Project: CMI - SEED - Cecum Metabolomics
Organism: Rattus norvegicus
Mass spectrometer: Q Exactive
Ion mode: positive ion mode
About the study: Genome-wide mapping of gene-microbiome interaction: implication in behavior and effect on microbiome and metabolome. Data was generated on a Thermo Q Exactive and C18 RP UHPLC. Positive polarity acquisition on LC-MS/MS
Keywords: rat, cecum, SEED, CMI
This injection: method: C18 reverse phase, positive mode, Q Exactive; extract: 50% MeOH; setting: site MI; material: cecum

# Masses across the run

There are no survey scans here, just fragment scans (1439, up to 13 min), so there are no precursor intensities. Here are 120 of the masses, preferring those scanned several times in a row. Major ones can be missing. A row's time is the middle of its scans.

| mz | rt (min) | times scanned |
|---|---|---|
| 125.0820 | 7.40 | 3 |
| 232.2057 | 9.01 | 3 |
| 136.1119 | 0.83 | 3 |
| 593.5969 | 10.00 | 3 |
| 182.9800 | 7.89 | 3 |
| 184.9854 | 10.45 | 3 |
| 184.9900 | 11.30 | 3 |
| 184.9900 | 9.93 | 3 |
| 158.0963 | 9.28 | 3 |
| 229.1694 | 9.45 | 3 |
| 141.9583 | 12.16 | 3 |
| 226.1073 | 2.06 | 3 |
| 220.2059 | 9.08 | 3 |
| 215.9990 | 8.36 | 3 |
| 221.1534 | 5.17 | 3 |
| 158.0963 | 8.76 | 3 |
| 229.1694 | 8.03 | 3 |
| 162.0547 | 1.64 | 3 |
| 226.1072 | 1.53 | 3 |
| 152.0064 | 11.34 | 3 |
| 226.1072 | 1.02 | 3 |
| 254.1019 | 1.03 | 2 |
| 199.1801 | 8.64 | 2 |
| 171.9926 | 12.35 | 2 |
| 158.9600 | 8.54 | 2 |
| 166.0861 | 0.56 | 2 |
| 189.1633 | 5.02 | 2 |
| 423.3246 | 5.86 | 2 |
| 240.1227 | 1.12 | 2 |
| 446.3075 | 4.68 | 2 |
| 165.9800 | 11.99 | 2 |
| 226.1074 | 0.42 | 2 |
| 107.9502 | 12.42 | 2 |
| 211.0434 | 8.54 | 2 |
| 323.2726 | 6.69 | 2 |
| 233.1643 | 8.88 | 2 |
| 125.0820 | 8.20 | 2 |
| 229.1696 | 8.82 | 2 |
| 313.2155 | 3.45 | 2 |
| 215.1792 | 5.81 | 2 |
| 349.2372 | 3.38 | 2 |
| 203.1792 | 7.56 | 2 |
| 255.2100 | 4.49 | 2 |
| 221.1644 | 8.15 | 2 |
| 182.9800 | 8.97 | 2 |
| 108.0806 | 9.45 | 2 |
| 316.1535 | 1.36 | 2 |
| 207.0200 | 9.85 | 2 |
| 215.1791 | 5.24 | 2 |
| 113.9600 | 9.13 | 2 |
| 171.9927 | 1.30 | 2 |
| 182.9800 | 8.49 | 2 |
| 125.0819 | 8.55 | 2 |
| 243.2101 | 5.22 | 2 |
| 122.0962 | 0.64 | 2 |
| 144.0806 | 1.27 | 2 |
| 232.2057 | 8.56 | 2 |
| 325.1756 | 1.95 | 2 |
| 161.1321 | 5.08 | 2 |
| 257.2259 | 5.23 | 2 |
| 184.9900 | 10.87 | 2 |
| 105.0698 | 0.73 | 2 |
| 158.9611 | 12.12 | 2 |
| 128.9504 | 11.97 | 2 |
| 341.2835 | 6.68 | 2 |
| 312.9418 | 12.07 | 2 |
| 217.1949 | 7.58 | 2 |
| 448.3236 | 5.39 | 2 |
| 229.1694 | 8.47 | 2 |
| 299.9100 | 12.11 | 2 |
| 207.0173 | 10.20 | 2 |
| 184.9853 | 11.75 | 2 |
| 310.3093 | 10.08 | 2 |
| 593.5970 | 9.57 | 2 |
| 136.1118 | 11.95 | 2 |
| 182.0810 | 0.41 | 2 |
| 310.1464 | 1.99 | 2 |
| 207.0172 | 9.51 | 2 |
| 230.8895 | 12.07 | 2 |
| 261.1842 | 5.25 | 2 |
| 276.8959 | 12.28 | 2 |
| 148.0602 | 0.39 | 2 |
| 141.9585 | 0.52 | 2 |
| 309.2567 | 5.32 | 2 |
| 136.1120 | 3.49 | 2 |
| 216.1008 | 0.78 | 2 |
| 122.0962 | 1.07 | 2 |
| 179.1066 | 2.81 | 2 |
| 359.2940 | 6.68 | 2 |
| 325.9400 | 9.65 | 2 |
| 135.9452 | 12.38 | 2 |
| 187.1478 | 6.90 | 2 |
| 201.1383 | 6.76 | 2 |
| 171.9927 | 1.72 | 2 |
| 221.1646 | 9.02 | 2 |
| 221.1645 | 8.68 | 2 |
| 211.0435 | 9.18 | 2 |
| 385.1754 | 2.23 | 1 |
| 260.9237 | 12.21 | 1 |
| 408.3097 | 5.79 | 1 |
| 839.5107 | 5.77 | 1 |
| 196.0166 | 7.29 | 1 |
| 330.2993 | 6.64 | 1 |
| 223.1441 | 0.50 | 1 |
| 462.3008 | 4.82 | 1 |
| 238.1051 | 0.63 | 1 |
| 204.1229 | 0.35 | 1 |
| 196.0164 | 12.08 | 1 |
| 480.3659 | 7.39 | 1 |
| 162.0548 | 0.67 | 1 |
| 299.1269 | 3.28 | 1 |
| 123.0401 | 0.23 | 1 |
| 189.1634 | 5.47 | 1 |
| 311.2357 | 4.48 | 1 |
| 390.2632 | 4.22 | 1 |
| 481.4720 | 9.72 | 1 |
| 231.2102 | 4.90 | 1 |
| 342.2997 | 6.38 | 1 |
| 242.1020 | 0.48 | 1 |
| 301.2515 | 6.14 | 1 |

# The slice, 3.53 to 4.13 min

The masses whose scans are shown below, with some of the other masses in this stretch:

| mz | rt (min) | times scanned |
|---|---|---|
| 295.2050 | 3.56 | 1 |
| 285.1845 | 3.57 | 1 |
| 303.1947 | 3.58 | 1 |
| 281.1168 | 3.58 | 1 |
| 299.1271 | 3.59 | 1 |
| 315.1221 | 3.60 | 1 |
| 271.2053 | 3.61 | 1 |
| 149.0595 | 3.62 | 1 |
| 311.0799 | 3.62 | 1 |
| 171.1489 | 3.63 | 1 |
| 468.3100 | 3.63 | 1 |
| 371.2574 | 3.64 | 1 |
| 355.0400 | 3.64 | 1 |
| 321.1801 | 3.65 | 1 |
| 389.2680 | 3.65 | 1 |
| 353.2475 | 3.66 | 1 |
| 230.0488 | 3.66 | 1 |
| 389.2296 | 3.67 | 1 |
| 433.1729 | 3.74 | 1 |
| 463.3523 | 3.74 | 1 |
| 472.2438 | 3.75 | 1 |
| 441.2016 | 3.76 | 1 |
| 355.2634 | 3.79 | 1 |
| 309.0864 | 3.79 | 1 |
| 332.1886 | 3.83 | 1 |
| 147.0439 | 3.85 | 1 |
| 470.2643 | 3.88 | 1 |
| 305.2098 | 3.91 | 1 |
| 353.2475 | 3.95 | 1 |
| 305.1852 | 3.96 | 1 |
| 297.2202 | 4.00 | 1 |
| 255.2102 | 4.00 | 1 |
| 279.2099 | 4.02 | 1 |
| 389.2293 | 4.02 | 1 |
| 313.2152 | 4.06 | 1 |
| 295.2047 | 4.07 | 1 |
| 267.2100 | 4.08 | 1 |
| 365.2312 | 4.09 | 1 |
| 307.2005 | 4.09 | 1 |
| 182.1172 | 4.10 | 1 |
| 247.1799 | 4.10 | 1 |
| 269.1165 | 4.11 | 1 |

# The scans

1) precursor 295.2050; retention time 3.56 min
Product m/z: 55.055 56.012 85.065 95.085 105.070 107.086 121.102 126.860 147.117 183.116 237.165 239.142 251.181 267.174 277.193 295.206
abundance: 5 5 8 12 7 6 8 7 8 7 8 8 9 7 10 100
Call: Best ion formula, uncertain: C21H27O+.
Candidates, with the chance of each:
- 0.09 dydrogesterone, CC(=O)C1CCC2C3C=CC4=CC(=O)CCC4(C)C3CCC12C as [M+H-H2O]+
- 0.03 C=C1C=C2C=CC3C(CCC4(C)C(=O)CCC34)C2C=C1CC as [M+H]+
- 0.88 none of these
Peak assignments:
- 295.206 C21H27O+ (precursor)
- 267.174 C19H23O+ (C2H4 lost)
- 239.142 C17H19O+ (C4H8 lost)
- 183.116 C14H15+
- 147.117 C11H15+
- 107.086 C8H11+
- 105.070 C8H9+
- 95.085 C7H11+
- 85.065 C5H9O+
- 55.055 C4H7+

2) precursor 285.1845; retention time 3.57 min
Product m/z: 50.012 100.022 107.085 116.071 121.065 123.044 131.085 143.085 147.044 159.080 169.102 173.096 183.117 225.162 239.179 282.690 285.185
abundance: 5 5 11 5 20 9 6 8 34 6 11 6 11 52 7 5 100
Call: Composition C19H25O2+; not identified further.
Peak assignments:
- 285.185 C19H25O2+ (precursor)
- 239.179 C18H23+ (CH2O2 lost)
- 183.117 C14H15+
- 173.096 C12H13O+
- 169.102 C13H13+
- 159.080 C11H11O+
- 147.044 C9H7O2+
- 143.085 C11H11+
- 131.085 C10H11+
- 123.044 C7H7O2+
- 121.065 C8H9O+
- 107.085 C8H11+

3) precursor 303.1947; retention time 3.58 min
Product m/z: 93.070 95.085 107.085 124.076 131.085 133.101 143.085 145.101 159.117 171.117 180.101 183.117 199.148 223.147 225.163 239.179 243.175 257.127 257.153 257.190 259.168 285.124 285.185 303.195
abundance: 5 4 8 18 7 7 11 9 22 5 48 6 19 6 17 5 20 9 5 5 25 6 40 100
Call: Best ion formula, uncertain: C19H27O3+. Another ion of the same compound would help confirm this.
Peak assignments:
- 303.195 C19H27O3+ (precursor)
- 285.185 C19H25O2+ (H2O lost)
- 259.168 C17H23O2+ (C2H4O lost)
- 257.190 C18H25O+ (CH2O2 lost)
- 257.153 C17H21O2+ (C2H6O lost)
- 243.175 C17H23O+ (C2H4O2 lost)
- 239.179 C18H23+ (CH2O2 + H2O lost)
- 225.163 C17H21+ (C2H6O3 lost)
- 223.147 C17H19+
- 199.148 C15H19+
- 183.117 C14H15+
- 171.117 C13H15+
- 159.117 C12H15+
- 145.101 C11H13+
- 143.085 C11H11+
- 133.101 C10H13+
- 131.085 C10H11+
- 107.085 C8H11+
- 95.085 C7H11+
- 93.070 C7H9+

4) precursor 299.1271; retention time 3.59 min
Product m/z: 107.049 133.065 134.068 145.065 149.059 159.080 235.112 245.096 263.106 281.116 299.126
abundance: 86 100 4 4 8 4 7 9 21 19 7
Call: Level 2: Enterolactone | C18H18O4 | [M+H]+ | C(c1cccc(O)c1)C1C(=O)OCC1Cc1cccc(O)c1 No standard was run, so an isomer is possible. Compound class: Furanoid lignans.
Peak assignments:
- 299.126 C18H19O4+ (precursor)
- 281.116 C18H17O3+ (H2O lost)
- 263.106 C18H15O2+ (2 H2O lost)
- 245.096 C18H13O+ (3 H2O lost)
- 235.112 C17H15O+ (CH2O2 + H2O lost)
- 159.080 C11H11O+
- 149.059 C9H9O2+
- 145.065 C10H9O+
- 133.065 C9H9O+
- 107.049 C7H7O+

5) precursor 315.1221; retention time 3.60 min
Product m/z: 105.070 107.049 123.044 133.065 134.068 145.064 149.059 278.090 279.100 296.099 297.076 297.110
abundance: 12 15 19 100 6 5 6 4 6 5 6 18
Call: C18H19O5+; most likely C18H18O5 as [M+H]+. No structure assigned. Likely class: Furanoid lignans.
Candidates for C18H18O5 [M+H]+, with the chance of each:
- 0.26 5-Hydroxyenterolactone, O=C1OCC(Cc2cccc(O)c2)C1Cc1cc(O)cc(O)c1
- 0.10 4'-Hydroxyenterolactone, O=C1OCC(Cc2ccc(O)c(O)c2)C1Cc1cccc(O)c1
- 0.08 4-Hydroxyenterolactone, O=C1OCC(Cc2cccc(O)c2)C1Cc1ccc(O)c(O)c1
- 0.04 6'-Hydroxyenterolactone, O=C1OCC(Cc2cc(O)ccc2O)C1Cc1cccc(O)c1
- 0.04 6-Hydroxyenterolactone, O=C1OCC(Cc2cccc(O)c2)C1Cc1cc(O)ccc1O
- 0.48 none of these
Peak assignments:
- 279.100 C18H15O3+ (2 H2O lost)
- 149.059 C9H9O2+
- 145.064 C10H9O+
- 133.065 C9H9O+
- 123.044 C7H7O2+
- 107.049 C7H7O+
- 105.070 C8H9+

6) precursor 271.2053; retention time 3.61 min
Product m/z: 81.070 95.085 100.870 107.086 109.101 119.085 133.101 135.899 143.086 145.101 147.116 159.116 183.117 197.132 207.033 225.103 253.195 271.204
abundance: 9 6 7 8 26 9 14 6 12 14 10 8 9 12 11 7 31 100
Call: Composition C19H27O+; not identified further. Likely class: Steroids and steroid derivatives.
Candidates, with the chance of each:
- 0.26 CC12CCC(O)CC1=CC=C1C2CCC2(C)C(O)CCC12 as [M+H-H2O]+
- 0.09 CC12CCC3C(=CC=C4CCCCC43C)C1CCC2=O as [M+H]+
- 0.04 CC12CCC3C(=C1CCC(O)C2)CCC1(C)C(=O)CCC31 as [M+H-H2O]+
- 0.61 none of these
Peak assignments:
- 271.204 C19H27O+ (precursor)
- 253.195 C19H25+ (H2O lost)
- 197.132 C15H17+ (C4H10O lost)
- 183.117 C14H15+ (C5H12O lost)
- 159.116 C12H15+
- 147.116 C11H15+
- 145.101 C11H13+
- 143.086 C11H11+
- 133.101 C10H13+
- 119.085 C9H11+
- 109.101 C8H13+
- 107.086 C8H11+
- 95.085 C7H11+
- 81.070 C6H9+

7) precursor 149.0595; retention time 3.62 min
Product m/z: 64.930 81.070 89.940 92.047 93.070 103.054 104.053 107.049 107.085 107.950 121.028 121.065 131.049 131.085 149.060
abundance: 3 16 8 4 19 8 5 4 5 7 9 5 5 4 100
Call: Composition C9H9O2+; not identified further.
Peak assignments:
- 149.060 C9H9O2+ (precursor)
- 131.049 C9H7O+ (H2O lost)
- 121.065 C8H9O+ (CO lost)
- 121.028 C7H5O2+ (C2H4 lost)
- 107.049 C7H7O+ (C2H2O lost)
- 103.054 C8H7+ (CH2O2 lost)
- 93.070 C7H9+ (C2O2 lost)

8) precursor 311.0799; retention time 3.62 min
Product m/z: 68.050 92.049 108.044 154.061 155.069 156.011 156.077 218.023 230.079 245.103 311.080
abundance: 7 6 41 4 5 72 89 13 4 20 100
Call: Sulfadimethoxine, C12H14N4O4S, [M+H]+, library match (level 2). SMILES COc1cc(NS(=O)(=O)c2ccc(N)cc2)nc(OC)n1 The spectrum does not separate it from Sulfadoxine (COc1ncnc(NS(=O)(=O)c2ccc(N)cc2)c1OC). Compound class: Benzene and substituted derivatives.
Peak assignments:
- 311.080 C12H15N4O4S+ (precursor)
- 245.103 C12H13N4O2+ (H2O2S lost)
- 218.023 C6H8N3O4S+ (C6H7N lost)
- 156.077 C6H10N3O2+
- 156.011 C6H6NO2S+
- 154.061 C6H8N3O2+
- 108.044 C6H6NO+
- 92.049 C6H6N+

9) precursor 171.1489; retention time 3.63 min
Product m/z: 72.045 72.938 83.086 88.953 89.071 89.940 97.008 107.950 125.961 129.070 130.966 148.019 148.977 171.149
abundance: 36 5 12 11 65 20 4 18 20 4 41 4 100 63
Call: Best ion formula, uncertain: C9H19N2O+.

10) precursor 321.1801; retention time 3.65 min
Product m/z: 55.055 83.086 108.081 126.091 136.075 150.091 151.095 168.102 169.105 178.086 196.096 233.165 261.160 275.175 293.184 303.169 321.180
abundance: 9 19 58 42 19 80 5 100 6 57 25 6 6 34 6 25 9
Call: C17H25N2O4+; most likely C17H24N2O4 as [M+H]+. No structure assigned.
Peak assignments:
- 321.180 C17H25N2O4+ (precursor)
- 303.169 C17H23N2O3+ (H2O lost)
- 293.184 C16H25N2O3+ (CO lost)
- 275.175 C16H23N2O2+ (CH2O2 lost)
- 261.160 C15H21N2O2+ (C2H4O2 lost)
- 233.165 C14H21N2O+ (C3H4O3 lost)
- 196.096 C10H14NO3+
- 178.086 C10H12NO2+
- 168.102 C9H14NO2+
- 150.091 C9H12NO+
- 136.075 C8H10NO+
- 126.091 C7H12NO+
- 108.081 C7H10N+
- 83.086 C6H11+
- 55.055 C4H7+

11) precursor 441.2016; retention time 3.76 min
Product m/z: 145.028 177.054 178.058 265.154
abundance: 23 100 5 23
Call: [M+H]+ of Diferuloyl putrescine (C24H28N2O6); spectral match. COc1cc(C=CC(=O)NCCCCNC(=O)C=Cc2ccc(O)c(OC)c2)ccc1O A positional isomer or stereoisomer could give the same spectrum. Class: Benzenoids / Phenols.
Peak assignments:
- 265.154 C14H21N2O3+
- 177.054 C10H9O3+ feruloyl acylium
- 145.028 C9H5O2+

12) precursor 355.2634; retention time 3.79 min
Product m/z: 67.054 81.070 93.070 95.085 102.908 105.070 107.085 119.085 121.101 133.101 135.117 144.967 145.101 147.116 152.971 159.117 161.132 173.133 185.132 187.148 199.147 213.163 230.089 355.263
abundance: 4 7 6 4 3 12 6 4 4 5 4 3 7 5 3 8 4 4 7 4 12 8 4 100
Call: Composition C24H35O2+; not identified further. Likely class: Steroids and steroid derivatives.
Peak assignments:
- 355.263 C24H35O2+ (precursor)
- 213.163 C16H21+
- 199.147 C15H19+
- 187.148 C14H19+
- 185.132 C14H17+
- 161.132 C12H17+
- 159.117 C12H15+
- 147.116 C11H15+
- 145.101 C11H13+
- 135.117 C10H15+
- 133.101 C10H13+
- 121.101 C9H13+
- 119.085 C9H11+
- 107.085 C8H11+
- 105.070 C8H9+
- 95.085 C7H11+
- 93.070 C7H9+
- 81.070 C6H9+
- 67.054 C5H7+

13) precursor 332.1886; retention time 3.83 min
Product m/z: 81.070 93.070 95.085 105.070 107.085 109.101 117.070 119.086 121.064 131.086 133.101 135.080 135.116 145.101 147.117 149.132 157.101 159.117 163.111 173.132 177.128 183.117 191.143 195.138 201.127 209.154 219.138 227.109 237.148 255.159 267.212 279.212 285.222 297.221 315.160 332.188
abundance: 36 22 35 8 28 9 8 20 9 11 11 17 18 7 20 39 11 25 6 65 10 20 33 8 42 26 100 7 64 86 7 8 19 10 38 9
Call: Composition C16H30NO4S+; not identified further.
Peak assignments:
- 332.188 C16H30NO4S+ (precursor)
- 255.159 C14H23O4+ (C2H7NS lost)
- 237.148 C14H21O3+
- 227.109 C12H19O2S+
- 219.138 C14H19O2+
- 209.154 C13H21O2+
- 201.127 C14H17O+
- 195.138 C12H19O2+
- 191.143 C13H19O+
- 183.117 C14H15+
- 177.128 C12H17O+
- 173.132 C13H17+
- 163.111 C11H15O+
- 159.117 C12H15+
- 157.101 C12H13+
- 149.132 C11H17+
- 147.117 C11H15+
- 145.101 C11H13+
- 135.116 C10H15+
- 135.080 C9H11O+
- 133.101 C10H13+
- 131.086 C10H11+
- 121.064 C8H9O+
- 119.086 C9H11+
- 117.070 C9H9+
- 109.101 C8H13+
- 107.085 C8H11+
- 105.070 C8H9+
- 95.085 C7H11+
- 93.070 C7H9+
- 81.070 C6H9+

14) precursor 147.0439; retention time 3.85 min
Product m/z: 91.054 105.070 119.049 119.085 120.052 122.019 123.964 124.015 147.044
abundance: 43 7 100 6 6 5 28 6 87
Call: Composition C9H7O2+; not identified further.
Peak assignments:
- 147.044 C9H7O2+ (precursor)
- 119.049 C8H7O+ (CO lost)
- 91.054 C7H7+ (C2O2 lost)

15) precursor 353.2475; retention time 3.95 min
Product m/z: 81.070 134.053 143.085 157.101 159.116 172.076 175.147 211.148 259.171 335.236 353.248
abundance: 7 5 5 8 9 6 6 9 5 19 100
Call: Best ion formula, uncertain: C24H33O2+.
Peak assignments:
- 353.248 C24H33O2+ (precursor)
- 335.236 C24H31O+ (H2O lost)
- 211.148 C16H19+
- 175.147 C13H19+
- 159.116 C12H15+
- 157.101 C12H13+
- 143.085 C11H11+
- 81.070 C6H9+

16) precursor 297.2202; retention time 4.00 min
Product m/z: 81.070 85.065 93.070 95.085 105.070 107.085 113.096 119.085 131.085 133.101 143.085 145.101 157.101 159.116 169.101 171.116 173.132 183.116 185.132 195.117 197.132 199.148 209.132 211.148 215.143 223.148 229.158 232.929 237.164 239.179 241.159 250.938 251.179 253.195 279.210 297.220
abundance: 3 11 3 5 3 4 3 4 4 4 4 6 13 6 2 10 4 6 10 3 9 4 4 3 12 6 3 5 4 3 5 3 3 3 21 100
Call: Composition C21H29O+; not identified further. Likely class: Steroids and steroid derivatives.
Peak assignments:
- 297.220 C21H29O+ (precursor)
- 279.210 C21H27+ (H2O lost)
- 253.195 C19H25+ (C2H4O lost)
- 251.179 C19H23+ (C2H6O lost)
- 241.159 C17H21O+ (C4H8 lost)
- 239.179 C18H23+ (C3H6O lost)
- 237.164 C18H21+ (C3H8O lost)
- 229.158 C16H21O+ (C5H8 lost)
- 223.148 C17H19+ (C4H10O lost)
- 215.143 C15H19O+ (C6H10 lost)
- 211.148 C16H19+ (C5H10O lost)
- 209.132 C16H17+ (C5H12O lost)
- 199.148 C15H19+ (C6H10O lost)
- 197.132 C15H17+
- 195.117 C15H15+
- 185.132 C14H17+
- 183.116 C14H15+
- 173.132 C13H17+
- 171.116 C13H15+
- 169.101 C13H13+
- 159.116 C12H15+
- 157.101 C12H13+
- 145.101 C11H13+
- 143.085 C11H11+
- 133.101 C10H13+
- 131.085 C10H11+
- 119.085 C9H11+
- 113.096 C7H13O+
- 107.085 C8H11+
- 105.070 C8H9+
- 95.085 C7H11+
- 93.070 C7H9+
- 85.065 C5H9O+
- 81.070 C6H9+

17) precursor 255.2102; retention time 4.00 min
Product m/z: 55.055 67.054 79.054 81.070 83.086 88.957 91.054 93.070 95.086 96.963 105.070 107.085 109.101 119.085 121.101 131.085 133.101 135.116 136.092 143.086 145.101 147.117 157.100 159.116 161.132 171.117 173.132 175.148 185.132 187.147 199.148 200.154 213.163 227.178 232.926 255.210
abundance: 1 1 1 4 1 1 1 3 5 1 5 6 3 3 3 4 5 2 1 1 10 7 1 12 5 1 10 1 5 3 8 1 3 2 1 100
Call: Composition C19H27+; not identified further.
Peak assignments:
- 255.210 C19H27+ (precursor)
- 227.178 C17H23+ (C2H4 lost)
- 213.163 C16H21+ (C3H6 lost)
- 199.148 C15H19+ (C4H8 lost)
- 187.147 C14H19+ (C5H8 lost)
- 185.132 C14H17+ (C5H10 lost)
- 175.148 C13H19+ (C6H8 lost)
- 173.132 C13H17+ (C6H10 lost)
- 171.117 C13H15+ (C6H12 lost)
- 161.132 C12H17+ (C7H10 lost)
- 159.116 C12H15+ (C7H12 lost)
- 157.100 C12H13+ (C7H14 lost)
- 147.117 C11H15+
- 145.101 C11H13+
- 143.086 C11H11+
- 135.116 C10H15+
- 133.101 C10H13+
- 131.085 C10H11+
- 121.101 C9H13+
- 119.085 C9H11+
- 109.101 C8H13+
- 107.085 C8H11+
- 105.070 C8H9+
- 95.086 C7H11+
- 93.070 C7H9+
- 91.054 C7H7+
- 83.086 C6H11+
- 81.070 C6H9+
- 79.054 C6H7+
- 67.054 C5H7+
- 55.055 C4H7+

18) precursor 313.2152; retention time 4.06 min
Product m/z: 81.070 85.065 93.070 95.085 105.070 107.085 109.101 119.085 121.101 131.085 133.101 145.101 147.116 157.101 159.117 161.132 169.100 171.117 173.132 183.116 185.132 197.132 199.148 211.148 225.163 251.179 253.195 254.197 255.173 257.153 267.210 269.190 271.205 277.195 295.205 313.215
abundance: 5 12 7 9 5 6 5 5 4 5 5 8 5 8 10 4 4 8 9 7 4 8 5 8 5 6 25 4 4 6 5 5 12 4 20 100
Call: Composition C21H29O2+; not identified further.
Peak assignments:
- 313.215 C21H29O2+ (precursor)
- 295.205 C21H27O+ (H2O lost)
- 277.195 C21H25+ (2 H2O lost)
- 271.205 C19H27O+ (C2H2O lost)
- 269.190 C19H25O+ (C2H4O lost)
- 267.210 C20H27+ (CH2O2 lost)
- 257.153 C17H21O2+ (C4H8 lost)
- 255.173 C18H23O+ (C3H6O lost)
- 253.195 C19H25+ (C2H4O2 lost)
- 251.179 C19H23+ (C2H6O2 lost)
- 225.163 C17H21+ (C4H8O2 lost)
- 211.148 C16H19+
- 199.148 C15H19+
- 197.132 C15H17+
- 185.132 C14H17+
- 183.116 C14H15+
- 173.132 C13H17+
- 171.117 C13H15+
- 169.100 C13H13+
- 161.132 C12H17+
- 159.117 C12H15+
- 157.101 C12H13+
- 147.116 C11H15+
- 145.101 C11H13+
- 133.101 C10H13+
- 131.085 C10H11+
- 121.101 C9H13+
- 119.085 C9H11+
- 109.101 C8H13+
- 107.085 C8H11+
- 105.070 C8H9+
- 95.085 C7H11+
- 93.070 C7H9+
- 85.065 C5H9O+
- 81.070 C6H9+

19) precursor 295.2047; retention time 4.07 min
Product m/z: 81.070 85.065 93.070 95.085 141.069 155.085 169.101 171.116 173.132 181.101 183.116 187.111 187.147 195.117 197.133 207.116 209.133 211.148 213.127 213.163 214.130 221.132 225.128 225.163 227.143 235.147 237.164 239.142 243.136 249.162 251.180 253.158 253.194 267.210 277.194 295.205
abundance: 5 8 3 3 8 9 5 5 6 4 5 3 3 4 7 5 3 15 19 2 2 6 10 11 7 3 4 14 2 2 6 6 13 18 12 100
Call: Composition C21H27O+; not identified further.
Peak assignments:
- 295.205 C21H27O+ (precursor)
- 277.194 C21H25+ (H2O lost)
- 267.210 C20H27+ (CO lost)
- 253.194 C19H25+ (C2H2O lost)
- 253.158 C18H21O+ (C3H6 lost)
- 251.180 C19H23+ (C2H4O lost)
- 239.142 C17H19O+ (C4H8 lost)
- 237.164 C18H21+ (C3H6O lost)
- 235.147 C18H19+ (C3H8O lost)
- 227.143 C16H19O+ (C5H8 lost)
- 225.163 C17H21+ (C4H6O lost)
- 225.128 C16H17O+ (C5H10 lost)
- 221.132 C17H17+ (C4H10O lost)
- 213.163 C16H21+ (C5H6O lost)
- 213.127 C15H17O+ (C6H10 lost)
- 211.148 C16H19+ (C5H8O lost)
- 209.133 C16H17+ (C5H10O lost)
- 207.116 C16H15+ (C5H12O lost)
- 197.133 C15H17+ (C6H10O lost)
- 195.117 C15H15+
- 187.147 C14H19+
- 187.111 C13H15O+
- 183.116 C14H15+
- 181.101 C14H13+
- 173.132 C13H17+
- 171.116 C13H15+
- 169.101 C13H13+
- 155.085 C12H11+
- 141.069 C11H9+
- 95.085 C7H11+
- 93.070 C7H9+
- 85.065 C5H9O+
- 81.070 C6H9+

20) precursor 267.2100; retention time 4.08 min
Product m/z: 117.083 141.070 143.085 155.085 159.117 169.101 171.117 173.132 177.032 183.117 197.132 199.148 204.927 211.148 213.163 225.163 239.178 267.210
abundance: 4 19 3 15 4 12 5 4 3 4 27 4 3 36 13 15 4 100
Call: Composition C20H27+; not identified further.
Peak assignments:
- 267.210 C20H27+ (precursor)
- 239.178 C18H23+ (C2H4 lost)
- 225.163 C17H21+ (C3H6 lost)
- 213.163 C16H21+ (C4H6 lost)
- 211.148 C16H19+ (C4H8 lost)
- 199.148 C15H19+ (C5H8 lost)
- 197.132 C15H17+ (C5H10 lost)
- 183.117 C14H15+ (C6H12 lost)
- 173.132 C13H17+ (C7H10 lost)
- 171.117 C13H15+ (C7H12 lost)
- 169.101 C13H13+ (C7H14 lost)
- 159.117 C12H15+
- 155.085 C12H11+
- 143.085 C11H11+
- 141.070 C11H9+

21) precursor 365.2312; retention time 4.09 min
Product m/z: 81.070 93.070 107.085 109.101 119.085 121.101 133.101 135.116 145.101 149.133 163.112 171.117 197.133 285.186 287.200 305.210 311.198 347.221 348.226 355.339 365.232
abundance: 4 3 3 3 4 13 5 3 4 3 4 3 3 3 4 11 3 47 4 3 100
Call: Composition C21H33O5+; not identified further.
Peak assignments:
- 365.232 C21H33O5+ (precursor)
- 347.221 C21H31O4+ (H2O lost)
- 305.210 C19H29O3+ (C2H4O2 lost)
- 287.200 C19H27O2+ (C2H6O3 lost)
- 171.117 C13H15+
- 163.112 C11H15O+
- 149.133 C11H17+
- 145.101 C11H13+
- 135.116 C10H15+
- 133.101 C10H13+
- 121.101 C9H13+
- 119.085 C9H11+
- 109.101 C8H13+
- 107.085 C8H11+
- 93.070 C7H9+
- 81.070 C6H9+

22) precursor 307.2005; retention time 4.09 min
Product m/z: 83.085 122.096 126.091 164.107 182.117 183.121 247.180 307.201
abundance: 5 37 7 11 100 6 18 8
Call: Best ion formula, uncertain: C17H27N2O3+.
Peak assignments:
- 307.201 C17H27N2O3+ (precursor)
- 247.180 C15H23N2O+ (C2H4O2 lost)
- 182.117 C10H16NO2+
- 164.107 C10H14NO+
- 126.091 C7H12NO+
- 122.096 C8H12N+
- 83.085 C6H11+

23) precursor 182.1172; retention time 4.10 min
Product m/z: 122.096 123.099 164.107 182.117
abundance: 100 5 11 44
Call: Composition C10H16NO2+; not identified further.
Peak assignments:
- 182.117 C10H16NO2+ (precursor)
- 164.107 C10H14NO+ (H2O lost)
- 122.096 C8H12N+ (C2H4O2 lost)

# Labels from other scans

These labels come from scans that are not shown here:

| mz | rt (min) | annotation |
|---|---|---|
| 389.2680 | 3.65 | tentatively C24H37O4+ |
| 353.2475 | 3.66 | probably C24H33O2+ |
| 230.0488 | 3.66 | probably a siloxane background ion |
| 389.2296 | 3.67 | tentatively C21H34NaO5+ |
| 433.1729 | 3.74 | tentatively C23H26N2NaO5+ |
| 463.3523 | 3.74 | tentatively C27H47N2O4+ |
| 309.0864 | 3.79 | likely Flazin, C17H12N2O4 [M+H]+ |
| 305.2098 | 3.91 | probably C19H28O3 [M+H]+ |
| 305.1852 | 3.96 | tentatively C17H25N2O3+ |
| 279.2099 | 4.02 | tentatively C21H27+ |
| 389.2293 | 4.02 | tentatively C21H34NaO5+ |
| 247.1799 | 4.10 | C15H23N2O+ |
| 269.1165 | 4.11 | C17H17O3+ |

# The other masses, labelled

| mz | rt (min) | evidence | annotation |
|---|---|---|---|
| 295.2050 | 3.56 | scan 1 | tentatively C21H27O+ |
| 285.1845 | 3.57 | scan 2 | C19H25O2+ |
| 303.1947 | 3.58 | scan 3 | tentatively C19H27O3+ |
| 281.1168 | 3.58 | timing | probably [M+H-H2O]+ of the molecule that gives 299.1271 (putatively Enterolactone) |
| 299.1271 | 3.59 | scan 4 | putatively Enterolactone, C18H18O4 [M+H]+ |
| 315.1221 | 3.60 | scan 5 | probably C18H18O5 [M+H]+ |
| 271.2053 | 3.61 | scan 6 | C19H27O+ |
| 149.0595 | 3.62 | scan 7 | C9H9O2+ |
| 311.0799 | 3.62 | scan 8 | putatively Sulfadimethoxine or an isomer, C12H14N4O4S [M+H]+, often an added standard |
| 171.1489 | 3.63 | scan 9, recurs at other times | tentatively C9H19N2O+ (perhaps background, or a peak's tail) |
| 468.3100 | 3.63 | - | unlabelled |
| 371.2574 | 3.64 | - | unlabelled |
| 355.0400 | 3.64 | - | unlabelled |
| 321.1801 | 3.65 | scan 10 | probably C17H24N2O4 [M+H]+ |
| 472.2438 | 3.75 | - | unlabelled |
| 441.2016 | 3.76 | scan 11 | putatively Diferuloyl putrescine, C24H28N2O6 [M+H]+ |
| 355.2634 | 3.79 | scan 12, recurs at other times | C24H35O2+ (perhaps background, or a peak's tail) |
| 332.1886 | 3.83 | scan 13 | C16H30NO4S+ |
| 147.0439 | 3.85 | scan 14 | C9H7O2+ |
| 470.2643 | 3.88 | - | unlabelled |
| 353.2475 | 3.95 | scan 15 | tentatively C24H33O2+ |
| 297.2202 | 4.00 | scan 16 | C21H29O+ |
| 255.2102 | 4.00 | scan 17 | C19H27+ |
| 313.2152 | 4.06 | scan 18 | C21H29O2+ |
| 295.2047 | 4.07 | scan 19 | C21H27O+ |
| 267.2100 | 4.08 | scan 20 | C20H27+ |
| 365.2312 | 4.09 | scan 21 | C21H33O5+ |
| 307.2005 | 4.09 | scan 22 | tentatively C17H27N2O3+ |
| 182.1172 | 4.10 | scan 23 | C10H16NO2+ |

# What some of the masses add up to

- At 3.59 min, 2 masses probably come from one molecule, putatively Enterolactone (C18H18O4): 299.1271 [M+H]+ and 281.1168 [M+H-H2O]+.